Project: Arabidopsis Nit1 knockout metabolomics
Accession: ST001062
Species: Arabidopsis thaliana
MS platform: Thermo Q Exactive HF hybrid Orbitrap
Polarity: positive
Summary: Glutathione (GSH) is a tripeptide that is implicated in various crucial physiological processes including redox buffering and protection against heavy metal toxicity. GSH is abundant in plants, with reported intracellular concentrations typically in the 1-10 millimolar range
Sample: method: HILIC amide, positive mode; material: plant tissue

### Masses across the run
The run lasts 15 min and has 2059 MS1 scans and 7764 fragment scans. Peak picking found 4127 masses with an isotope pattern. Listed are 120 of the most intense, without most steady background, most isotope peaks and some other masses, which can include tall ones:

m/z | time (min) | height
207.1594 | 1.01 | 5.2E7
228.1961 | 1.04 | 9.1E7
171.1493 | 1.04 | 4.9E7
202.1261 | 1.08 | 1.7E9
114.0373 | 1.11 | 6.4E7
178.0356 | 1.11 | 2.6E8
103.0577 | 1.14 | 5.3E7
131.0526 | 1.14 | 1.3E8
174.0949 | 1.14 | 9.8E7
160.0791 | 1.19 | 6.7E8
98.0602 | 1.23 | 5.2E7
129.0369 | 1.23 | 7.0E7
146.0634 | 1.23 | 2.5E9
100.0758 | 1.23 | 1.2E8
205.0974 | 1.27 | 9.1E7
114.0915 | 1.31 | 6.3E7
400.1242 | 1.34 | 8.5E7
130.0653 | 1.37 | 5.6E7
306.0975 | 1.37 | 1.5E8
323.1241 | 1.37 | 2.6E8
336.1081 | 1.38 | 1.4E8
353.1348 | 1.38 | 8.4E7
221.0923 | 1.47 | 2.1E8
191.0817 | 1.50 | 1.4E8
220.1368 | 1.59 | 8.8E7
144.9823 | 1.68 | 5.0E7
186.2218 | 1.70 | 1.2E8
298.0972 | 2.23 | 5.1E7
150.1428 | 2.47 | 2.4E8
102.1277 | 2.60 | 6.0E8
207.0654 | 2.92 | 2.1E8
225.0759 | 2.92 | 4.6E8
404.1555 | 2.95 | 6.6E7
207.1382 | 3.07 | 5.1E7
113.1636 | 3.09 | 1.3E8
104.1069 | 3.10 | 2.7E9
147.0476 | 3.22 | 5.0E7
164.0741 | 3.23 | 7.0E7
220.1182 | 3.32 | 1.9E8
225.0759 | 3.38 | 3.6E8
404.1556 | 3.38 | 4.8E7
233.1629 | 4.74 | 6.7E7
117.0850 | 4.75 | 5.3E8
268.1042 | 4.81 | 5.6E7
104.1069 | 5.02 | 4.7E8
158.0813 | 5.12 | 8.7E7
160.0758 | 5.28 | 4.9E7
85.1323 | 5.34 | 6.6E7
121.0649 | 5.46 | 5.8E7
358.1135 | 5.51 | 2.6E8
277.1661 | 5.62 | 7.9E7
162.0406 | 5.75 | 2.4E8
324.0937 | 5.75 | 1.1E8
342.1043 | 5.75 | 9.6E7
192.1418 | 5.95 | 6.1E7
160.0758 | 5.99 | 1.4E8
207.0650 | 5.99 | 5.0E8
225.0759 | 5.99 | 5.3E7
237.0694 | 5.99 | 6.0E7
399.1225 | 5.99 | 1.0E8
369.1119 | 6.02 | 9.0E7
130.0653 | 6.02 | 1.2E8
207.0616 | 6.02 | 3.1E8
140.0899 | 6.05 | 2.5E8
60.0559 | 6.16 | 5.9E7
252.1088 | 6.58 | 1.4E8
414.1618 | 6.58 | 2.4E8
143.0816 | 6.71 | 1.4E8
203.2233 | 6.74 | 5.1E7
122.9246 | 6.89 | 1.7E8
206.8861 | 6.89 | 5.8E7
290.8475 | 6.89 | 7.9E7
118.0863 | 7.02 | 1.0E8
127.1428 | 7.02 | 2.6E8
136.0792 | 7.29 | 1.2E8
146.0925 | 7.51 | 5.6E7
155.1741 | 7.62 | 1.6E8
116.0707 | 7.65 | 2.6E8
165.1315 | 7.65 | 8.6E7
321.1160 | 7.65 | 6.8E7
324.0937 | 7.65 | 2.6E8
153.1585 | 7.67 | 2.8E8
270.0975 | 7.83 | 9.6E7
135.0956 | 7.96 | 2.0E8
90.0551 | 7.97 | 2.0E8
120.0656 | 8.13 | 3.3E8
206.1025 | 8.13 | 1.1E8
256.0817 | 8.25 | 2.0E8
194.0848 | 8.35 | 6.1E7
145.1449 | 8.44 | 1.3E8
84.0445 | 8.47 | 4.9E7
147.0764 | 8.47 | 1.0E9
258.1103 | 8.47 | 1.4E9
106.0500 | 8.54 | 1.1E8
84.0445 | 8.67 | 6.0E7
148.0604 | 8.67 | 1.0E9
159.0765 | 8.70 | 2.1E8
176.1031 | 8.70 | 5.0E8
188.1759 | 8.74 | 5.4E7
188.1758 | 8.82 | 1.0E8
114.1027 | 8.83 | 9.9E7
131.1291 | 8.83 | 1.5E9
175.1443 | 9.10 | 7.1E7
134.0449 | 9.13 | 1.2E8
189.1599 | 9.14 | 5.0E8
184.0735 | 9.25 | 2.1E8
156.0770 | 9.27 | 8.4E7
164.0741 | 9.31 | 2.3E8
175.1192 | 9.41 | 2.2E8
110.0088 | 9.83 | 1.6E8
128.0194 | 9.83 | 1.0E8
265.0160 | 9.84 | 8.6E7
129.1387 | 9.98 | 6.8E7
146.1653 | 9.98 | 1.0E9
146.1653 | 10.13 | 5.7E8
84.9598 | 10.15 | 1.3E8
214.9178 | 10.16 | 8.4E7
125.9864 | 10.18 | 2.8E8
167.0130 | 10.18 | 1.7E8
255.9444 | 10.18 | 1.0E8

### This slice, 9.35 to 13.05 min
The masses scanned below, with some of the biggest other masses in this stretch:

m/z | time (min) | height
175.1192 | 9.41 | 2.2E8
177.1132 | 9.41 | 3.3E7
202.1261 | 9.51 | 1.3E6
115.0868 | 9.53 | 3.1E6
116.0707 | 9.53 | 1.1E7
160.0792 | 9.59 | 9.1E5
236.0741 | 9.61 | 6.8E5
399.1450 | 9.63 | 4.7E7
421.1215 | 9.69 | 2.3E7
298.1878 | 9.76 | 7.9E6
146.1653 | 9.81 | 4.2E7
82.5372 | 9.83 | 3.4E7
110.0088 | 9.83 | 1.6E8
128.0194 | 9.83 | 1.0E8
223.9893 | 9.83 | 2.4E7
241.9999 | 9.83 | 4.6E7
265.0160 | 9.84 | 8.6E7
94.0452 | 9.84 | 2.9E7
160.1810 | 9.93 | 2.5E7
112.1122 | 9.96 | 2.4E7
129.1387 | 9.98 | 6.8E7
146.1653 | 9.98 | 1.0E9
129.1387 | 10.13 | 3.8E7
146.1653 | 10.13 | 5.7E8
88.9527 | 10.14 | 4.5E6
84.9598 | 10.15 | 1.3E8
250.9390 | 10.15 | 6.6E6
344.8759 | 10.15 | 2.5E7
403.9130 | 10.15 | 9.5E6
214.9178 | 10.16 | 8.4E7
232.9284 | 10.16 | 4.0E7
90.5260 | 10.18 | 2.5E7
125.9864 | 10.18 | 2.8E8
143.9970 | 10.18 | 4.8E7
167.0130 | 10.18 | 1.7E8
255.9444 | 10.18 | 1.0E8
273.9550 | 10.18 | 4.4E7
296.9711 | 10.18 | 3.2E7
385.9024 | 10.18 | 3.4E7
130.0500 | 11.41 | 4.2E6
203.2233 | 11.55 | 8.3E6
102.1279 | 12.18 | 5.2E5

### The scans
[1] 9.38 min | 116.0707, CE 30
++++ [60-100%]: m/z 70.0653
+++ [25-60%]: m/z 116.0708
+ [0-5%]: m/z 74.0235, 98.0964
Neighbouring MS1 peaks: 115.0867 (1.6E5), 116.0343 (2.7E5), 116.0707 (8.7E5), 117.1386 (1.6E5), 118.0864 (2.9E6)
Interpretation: Ion formula C5H10NO2+; adduct and structure open. May be an in-source fragment. Estimated probability 1.00.
Peak formulas, by exact mass:
  70.0653 C4H8N+
  116.0708 C5H10NO2+ (precursor)

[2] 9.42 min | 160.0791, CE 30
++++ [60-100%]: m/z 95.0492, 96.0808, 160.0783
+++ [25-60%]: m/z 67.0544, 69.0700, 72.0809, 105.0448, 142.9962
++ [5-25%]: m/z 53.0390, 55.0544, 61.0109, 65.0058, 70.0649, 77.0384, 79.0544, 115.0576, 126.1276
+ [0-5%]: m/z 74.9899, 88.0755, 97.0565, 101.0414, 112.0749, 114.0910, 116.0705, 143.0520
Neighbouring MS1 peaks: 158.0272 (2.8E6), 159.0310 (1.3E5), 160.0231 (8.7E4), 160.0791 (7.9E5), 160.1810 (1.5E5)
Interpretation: Ion formula C7H14NOS+; adduct and structure open. Estimated probability 0.99.
Peak formulas, by exact mass:
  53.0390 C4H5+
  55.0544 C4H7+
  61.0109 C2H5S+
  65.0058 CH5OS+
  67.0544 C5H7+
  69.0700 C5H9+
  70.0649 C4H8N+
  72.0809 C4H10N+
  77.0384 C6H5+
  79.0544 C6H7+
  95.0492 C6H7O+
  96.0808 C6H10N+
  115.0576 C6H11S+
  160.0783 C7H14NOS+ (precursor)

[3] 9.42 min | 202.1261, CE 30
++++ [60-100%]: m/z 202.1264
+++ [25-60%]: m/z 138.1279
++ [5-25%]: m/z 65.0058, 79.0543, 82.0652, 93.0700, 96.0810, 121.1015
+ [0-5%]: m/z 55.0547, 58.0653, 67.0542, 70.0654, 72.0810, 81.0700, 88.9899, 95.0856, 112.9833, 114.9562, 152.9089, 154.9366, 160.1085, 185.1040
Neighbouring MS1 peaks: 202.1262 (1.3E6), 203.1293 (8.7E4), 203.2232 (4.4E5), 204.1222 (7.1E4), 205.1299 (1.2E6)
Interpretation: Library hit: 9-methanesulfinylnonanenitrile; C10H19NOS; [M+H]+; CS(=O)CCCCCCCCC#N.
Peak formulas, by exact mass:
  79.0543 C6H7+
  81.0700 C6H9+
  82.0652 C5H8N+ (*CCCCC#N)
  93.0700 C7H9+
  95.0856 C7H11+
  96.0810 C6H10N+ (*CCCCCC#N)
  121.1015 C9H13+
  138.1279 C9H16N+ (*CCCCCCCCC#N)
  202.1264 C10H20NOS+ (precursor)

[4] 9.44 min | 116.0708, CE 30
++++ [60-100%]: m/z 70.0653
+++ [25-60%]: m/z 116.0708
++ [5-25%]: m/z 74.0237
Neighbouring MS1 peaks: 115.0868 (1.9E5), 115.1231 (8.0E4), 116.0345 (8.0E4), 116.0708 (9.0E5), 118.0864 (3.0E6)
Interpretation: Ion formula C5H10NO2+; adduct and structure open. May be an in-source fragment. Estimated probability 1.00.
Peak formulas, by exact mass:
  70.0653 C4H8N+
  74.0237 C2H4NO2+
  116.0708 C5H10NO2+ (precursor)

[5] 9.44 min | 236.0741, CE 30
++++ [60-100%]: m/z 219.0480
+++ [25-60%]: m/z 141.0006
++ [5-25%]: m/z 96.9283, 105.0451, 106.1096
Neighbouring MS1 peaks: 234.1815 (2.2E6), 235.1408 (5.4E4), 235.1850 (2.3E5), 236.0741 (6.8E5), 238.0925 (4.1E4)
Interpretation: [M+NH4]+ of C12H10O2S: Diphenylsulfone, O=S(=O)(c1ccccc1)c1ccccc1, or an isomer much like it. Estimated probability 0.95.
Possible structures for C12H10O2S [M+NH4]+ (probability):
  Diphenylsulfone, O=S(=O)(c1ccccc1)c1ccccc1, p=0.48
  none of these, p=0.52
Peak formulas, by exact mass:
  141.0006 C6H5O2S+
  219.0480 C12H11O2S+

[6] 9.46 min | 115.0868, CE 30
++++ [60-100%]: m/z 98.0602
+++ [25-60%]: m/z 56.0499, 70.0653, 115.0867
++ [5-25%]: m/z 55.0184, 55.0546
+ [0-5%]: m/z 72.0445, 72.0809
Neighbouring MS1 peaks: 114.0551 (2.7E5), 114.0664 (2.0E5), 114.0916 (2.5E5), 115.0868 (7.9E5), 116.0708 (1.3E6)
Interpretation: Ion formula C5H11N2O+; adduct and structure open. Estimated probability 1.00.
Peak formulas, by exact mass:
  55.0184 C3H3O+
  55.0546 C4H7+
  56.0499 C3H6N+
  70.0653 C4H8N+
  72.0809 C4H10N+
  98.0602 C5H8NO+
  115.0867 C5H11N2O+ (precursor)

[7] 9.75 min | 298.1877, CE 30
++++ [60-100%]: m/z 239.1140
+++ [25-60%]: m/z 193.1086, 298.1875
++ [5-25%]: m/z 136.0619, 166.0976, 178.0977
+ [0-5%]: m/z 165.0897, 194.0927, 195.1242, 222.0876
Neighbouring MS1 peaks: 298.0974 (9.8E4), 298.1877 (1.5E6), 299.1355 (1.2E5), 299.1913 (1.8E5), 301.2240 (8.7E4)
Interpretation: Tentative composition C13H24N5O3+. Estimated probability 0.76. Class: Carboxylic acids and derivatives.
Possible structures for C13H24N5O3 [M]+ (probability):
  Diphthamide, C[N+](C)(C)C(CCc1nc(CC(N)C(=O)O)c[nH]1)C(N)=O, p=0.26
  none of these, p=0.74
Peak formulas, by exact mass:
  136.0619 C5H6N5+
  166.0976 C8H12N3O+
  178.0977 C9H12N3O+
  193.1086 C9H13N4O+
  239.1140 C10H15N4O3+
  298.1875 C13H24N5O3+ (precursor)

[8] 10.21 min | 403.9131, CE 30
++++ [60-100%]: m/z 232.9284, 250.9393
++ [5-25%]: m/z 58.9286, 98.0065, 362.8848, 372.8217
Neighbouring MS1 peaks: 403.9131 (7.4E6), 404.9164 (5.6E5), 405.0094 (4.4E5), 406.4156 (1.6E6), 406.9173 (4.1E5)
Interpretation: Likely inorganic or metal-containing ion. Estimated probability 0.80.

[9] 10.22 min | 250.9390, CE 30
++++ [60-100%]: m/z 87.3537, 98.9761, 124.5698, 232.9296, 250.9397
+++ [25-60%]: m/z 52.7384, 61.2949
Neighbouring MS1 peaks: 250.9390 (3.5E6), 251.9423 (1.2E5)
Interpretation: Likely inorganic or metal-containing ion. A better scan would help confirm this. Estimated probability 0.78.

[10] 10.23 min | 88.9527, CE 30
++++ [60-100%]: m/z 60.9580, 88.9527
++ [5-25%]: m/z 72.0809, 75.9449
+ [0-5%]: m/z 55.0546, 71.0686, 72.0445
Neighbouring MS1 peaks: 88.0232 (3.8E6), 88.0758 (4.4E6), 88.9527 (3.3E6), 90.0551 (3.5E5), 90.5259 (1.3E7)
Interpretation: Likely inorganic or metal-containing ion. Estimated probability 0.80.

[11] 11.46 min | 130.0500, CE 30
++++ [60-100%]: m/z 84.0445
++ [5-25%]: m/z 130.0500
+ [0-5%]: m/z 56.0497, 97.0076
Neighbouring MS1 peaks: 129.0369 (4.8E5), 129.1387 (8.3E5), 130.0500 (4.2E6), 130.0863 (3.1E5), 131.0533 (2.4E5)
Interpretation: Ion C5H8NO3+, likely [M+H]+ of C5H7NO3; structure open. Estimated probability 0.71.
Possible structures for C5H7NO3 [M+H]+ (probability):
  Pyroglutamic acid, O=C1CCC(C(=O)O)N1, p=0.30
  2-methylidene-1,3-oxazolidine-4-carboxylic acid, C=C1NC(C(=O)O)CO1, p=0.04
  6-oxa-1-azabicyclo[3.1.0]hexane-2-carboxylic acid, O=C(O)C1CCC2ON21, p=0.03
  none of these, p=0.63
Peak formulas, by exact mass:
  84.0445 C4H6NO+
  130.0500 C5H8NO3+ (precursor)

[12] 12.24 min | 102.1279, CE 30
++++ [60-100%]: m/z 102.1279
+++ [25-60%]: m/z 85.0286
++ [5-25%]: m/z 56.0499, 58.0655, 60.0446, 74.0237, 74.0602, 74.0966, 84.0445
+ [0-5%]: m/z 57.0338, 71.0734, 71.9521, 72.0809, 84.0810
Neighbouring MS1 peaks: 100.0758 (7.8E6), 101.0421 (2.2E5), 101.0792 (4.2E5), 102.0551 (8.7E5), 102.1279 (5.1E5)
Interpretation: Ion formula C6H16N+; adduct and structure open. The spectrum may be mixed.

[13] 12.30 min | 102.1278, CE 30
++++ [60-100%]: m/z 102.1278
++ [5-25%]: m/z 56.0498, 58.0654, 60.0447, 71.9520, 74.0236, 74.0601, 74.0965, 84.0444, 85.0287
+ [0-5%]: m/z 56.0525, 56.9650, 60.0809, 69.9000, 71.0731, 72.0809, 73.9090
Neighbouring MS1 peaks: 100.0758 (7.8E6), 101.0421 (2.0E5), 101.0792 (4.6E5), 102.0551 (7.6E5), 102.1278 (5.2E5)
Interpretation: [M+H]+ of C6H15N; best candidate, uncertain: Triethylamine, CCN(CC)CC. The spectrum may be mixed.

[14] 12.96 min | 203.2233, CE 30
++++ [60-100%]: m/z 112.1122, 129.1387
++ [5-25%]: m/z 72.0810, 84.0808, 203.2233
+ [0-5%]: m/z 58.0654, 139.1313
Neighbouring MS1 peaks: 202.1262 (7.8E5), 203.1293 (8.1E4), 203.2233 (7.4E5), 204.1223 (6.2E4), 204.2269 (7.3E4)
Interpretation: Spermine, C10H26N4, [M+H]+, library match (level 2). SMILES NCCCNCCCCNCCCN.
Peak formulas, by exact mass:
  58.0654 C3H8N+
  72.0810 C4H10N+
  84.0808 C5H10N+
  129.1387 C7H17N2+ (*CCCCNCCCN)
  203.2233 C10H27N4+ (precursor)

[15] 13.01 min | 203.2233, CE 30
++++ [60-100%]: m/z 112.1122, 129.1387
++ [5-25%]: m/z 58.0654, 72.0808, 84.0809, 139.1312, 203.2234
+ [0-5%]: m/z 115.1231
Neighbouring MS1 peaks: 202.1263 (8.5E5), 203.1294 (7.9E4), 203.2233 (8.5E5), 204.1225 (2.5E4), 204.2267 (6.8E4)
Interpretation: Neutral formula C10H26N4 ([M+H]+); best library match Spermine, SMILES C(CN)CNCCCCNCCCN.
Peak formulas, by exact mass:
  58.0654 C3H8N+
  72.0808 C4H10N+
  84.0809 C5H10N+
  129.1387 C7H17N2+ (*CCCCNCCCN)
  203.2234 C10H27N4+ (precursor)

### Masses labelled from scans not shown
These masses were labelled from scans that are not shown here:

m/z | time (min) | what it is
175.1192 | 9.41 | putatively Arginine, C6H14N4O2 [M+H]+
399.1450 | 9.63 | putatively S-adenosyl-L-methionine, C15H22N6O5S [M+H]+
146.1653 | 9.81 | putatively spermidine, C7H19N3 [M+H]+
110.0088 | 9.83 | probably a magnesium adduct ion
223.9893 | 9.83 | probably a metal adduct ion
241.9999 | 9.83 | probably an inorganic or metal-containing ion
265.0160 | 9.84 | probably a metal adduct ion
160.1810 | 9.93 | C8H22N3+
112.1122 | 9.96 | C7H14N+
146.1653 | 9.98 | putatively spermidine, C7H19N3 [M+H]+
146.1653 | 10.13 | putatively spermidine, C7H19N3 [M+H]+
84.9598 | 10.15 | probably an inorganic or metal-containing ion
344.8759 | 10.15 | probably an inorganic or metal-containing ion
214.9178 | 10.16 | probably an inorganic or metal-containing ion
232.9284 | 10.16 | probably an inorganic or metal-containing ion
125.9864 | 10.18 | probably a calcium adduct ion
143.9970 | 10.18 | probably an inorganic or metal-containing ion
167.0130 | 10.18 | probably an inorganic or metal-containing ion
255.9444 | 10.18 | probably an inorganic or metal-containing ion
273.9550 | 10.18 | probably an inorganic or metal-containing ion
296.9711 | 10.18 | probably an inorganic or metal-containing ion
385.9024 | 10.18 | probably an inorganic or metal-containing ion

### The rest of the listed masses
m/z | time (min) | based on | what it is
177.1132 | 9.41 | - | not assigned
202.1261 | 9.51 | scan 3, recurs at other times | putatively 9-methanesulfinylnonanenitrile, C10H19NOS [M+H]+ (perhaps background, or a peak's tail)
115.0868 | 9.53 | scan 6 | C5H11N2O+
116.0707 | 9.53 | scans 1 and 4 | C5H10NO2+
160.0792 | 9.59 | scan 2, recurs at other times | C7H14NOS+ (perhaps background, or a peak's tail)
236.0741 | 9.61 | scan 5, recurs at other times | Diphenylsulfone or an isomer, C12H10O2S [M+NH4]+, usually a lab contaminant (perhaps background, or a peak's tail)
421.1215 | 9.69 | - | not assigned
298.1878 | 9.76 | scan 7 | tentatively C13H24N5O3+
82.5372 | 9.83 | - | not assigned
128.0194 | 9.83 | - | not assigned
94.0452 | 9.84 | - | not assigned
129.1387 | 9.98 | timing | probably [M+H-NH3]+ of the molecule that gives 146.1653 (putatively spermidine)
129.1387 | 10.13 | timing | probably [M+H-NH3]+ of the molecule that gives 146.1653 (putatively spermidine)
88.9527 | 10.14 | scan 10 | probably an inorganic or metal-containing ion
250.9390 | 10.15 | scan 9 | probably an inorganic or metal-containing ion
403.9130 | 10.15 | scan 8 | probably an inorganic or metal-containing ion
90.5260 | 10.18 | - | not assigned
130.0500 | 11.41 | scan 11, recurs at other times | probably C5H7NO3 [M+H]+ (perhaps background, or a peak's tail)
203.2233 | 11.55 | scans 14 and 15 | putatively Spermine, C10H26N4 [M+H]+
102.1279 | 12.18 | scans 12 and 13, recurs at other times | tentatively Triethylamine, C6H15N [M+H]+ (the spectrum may be mixed), usually a lab contaminant (perhaps background, or a peak's tail)

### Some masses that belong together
- At 9.98 min, 2 masses probably come from one molecule, putatively spermidine (C7H19N3): 146.1653 [M+H]+ and 129.1387 [M+H-NH3]+.
- At 10.13 min, 2 masses probably come from one molecule, putatively spermidine (C7H19N3): 146.1653 [M+H]+ and 129.1387 [M+H-NH3]+.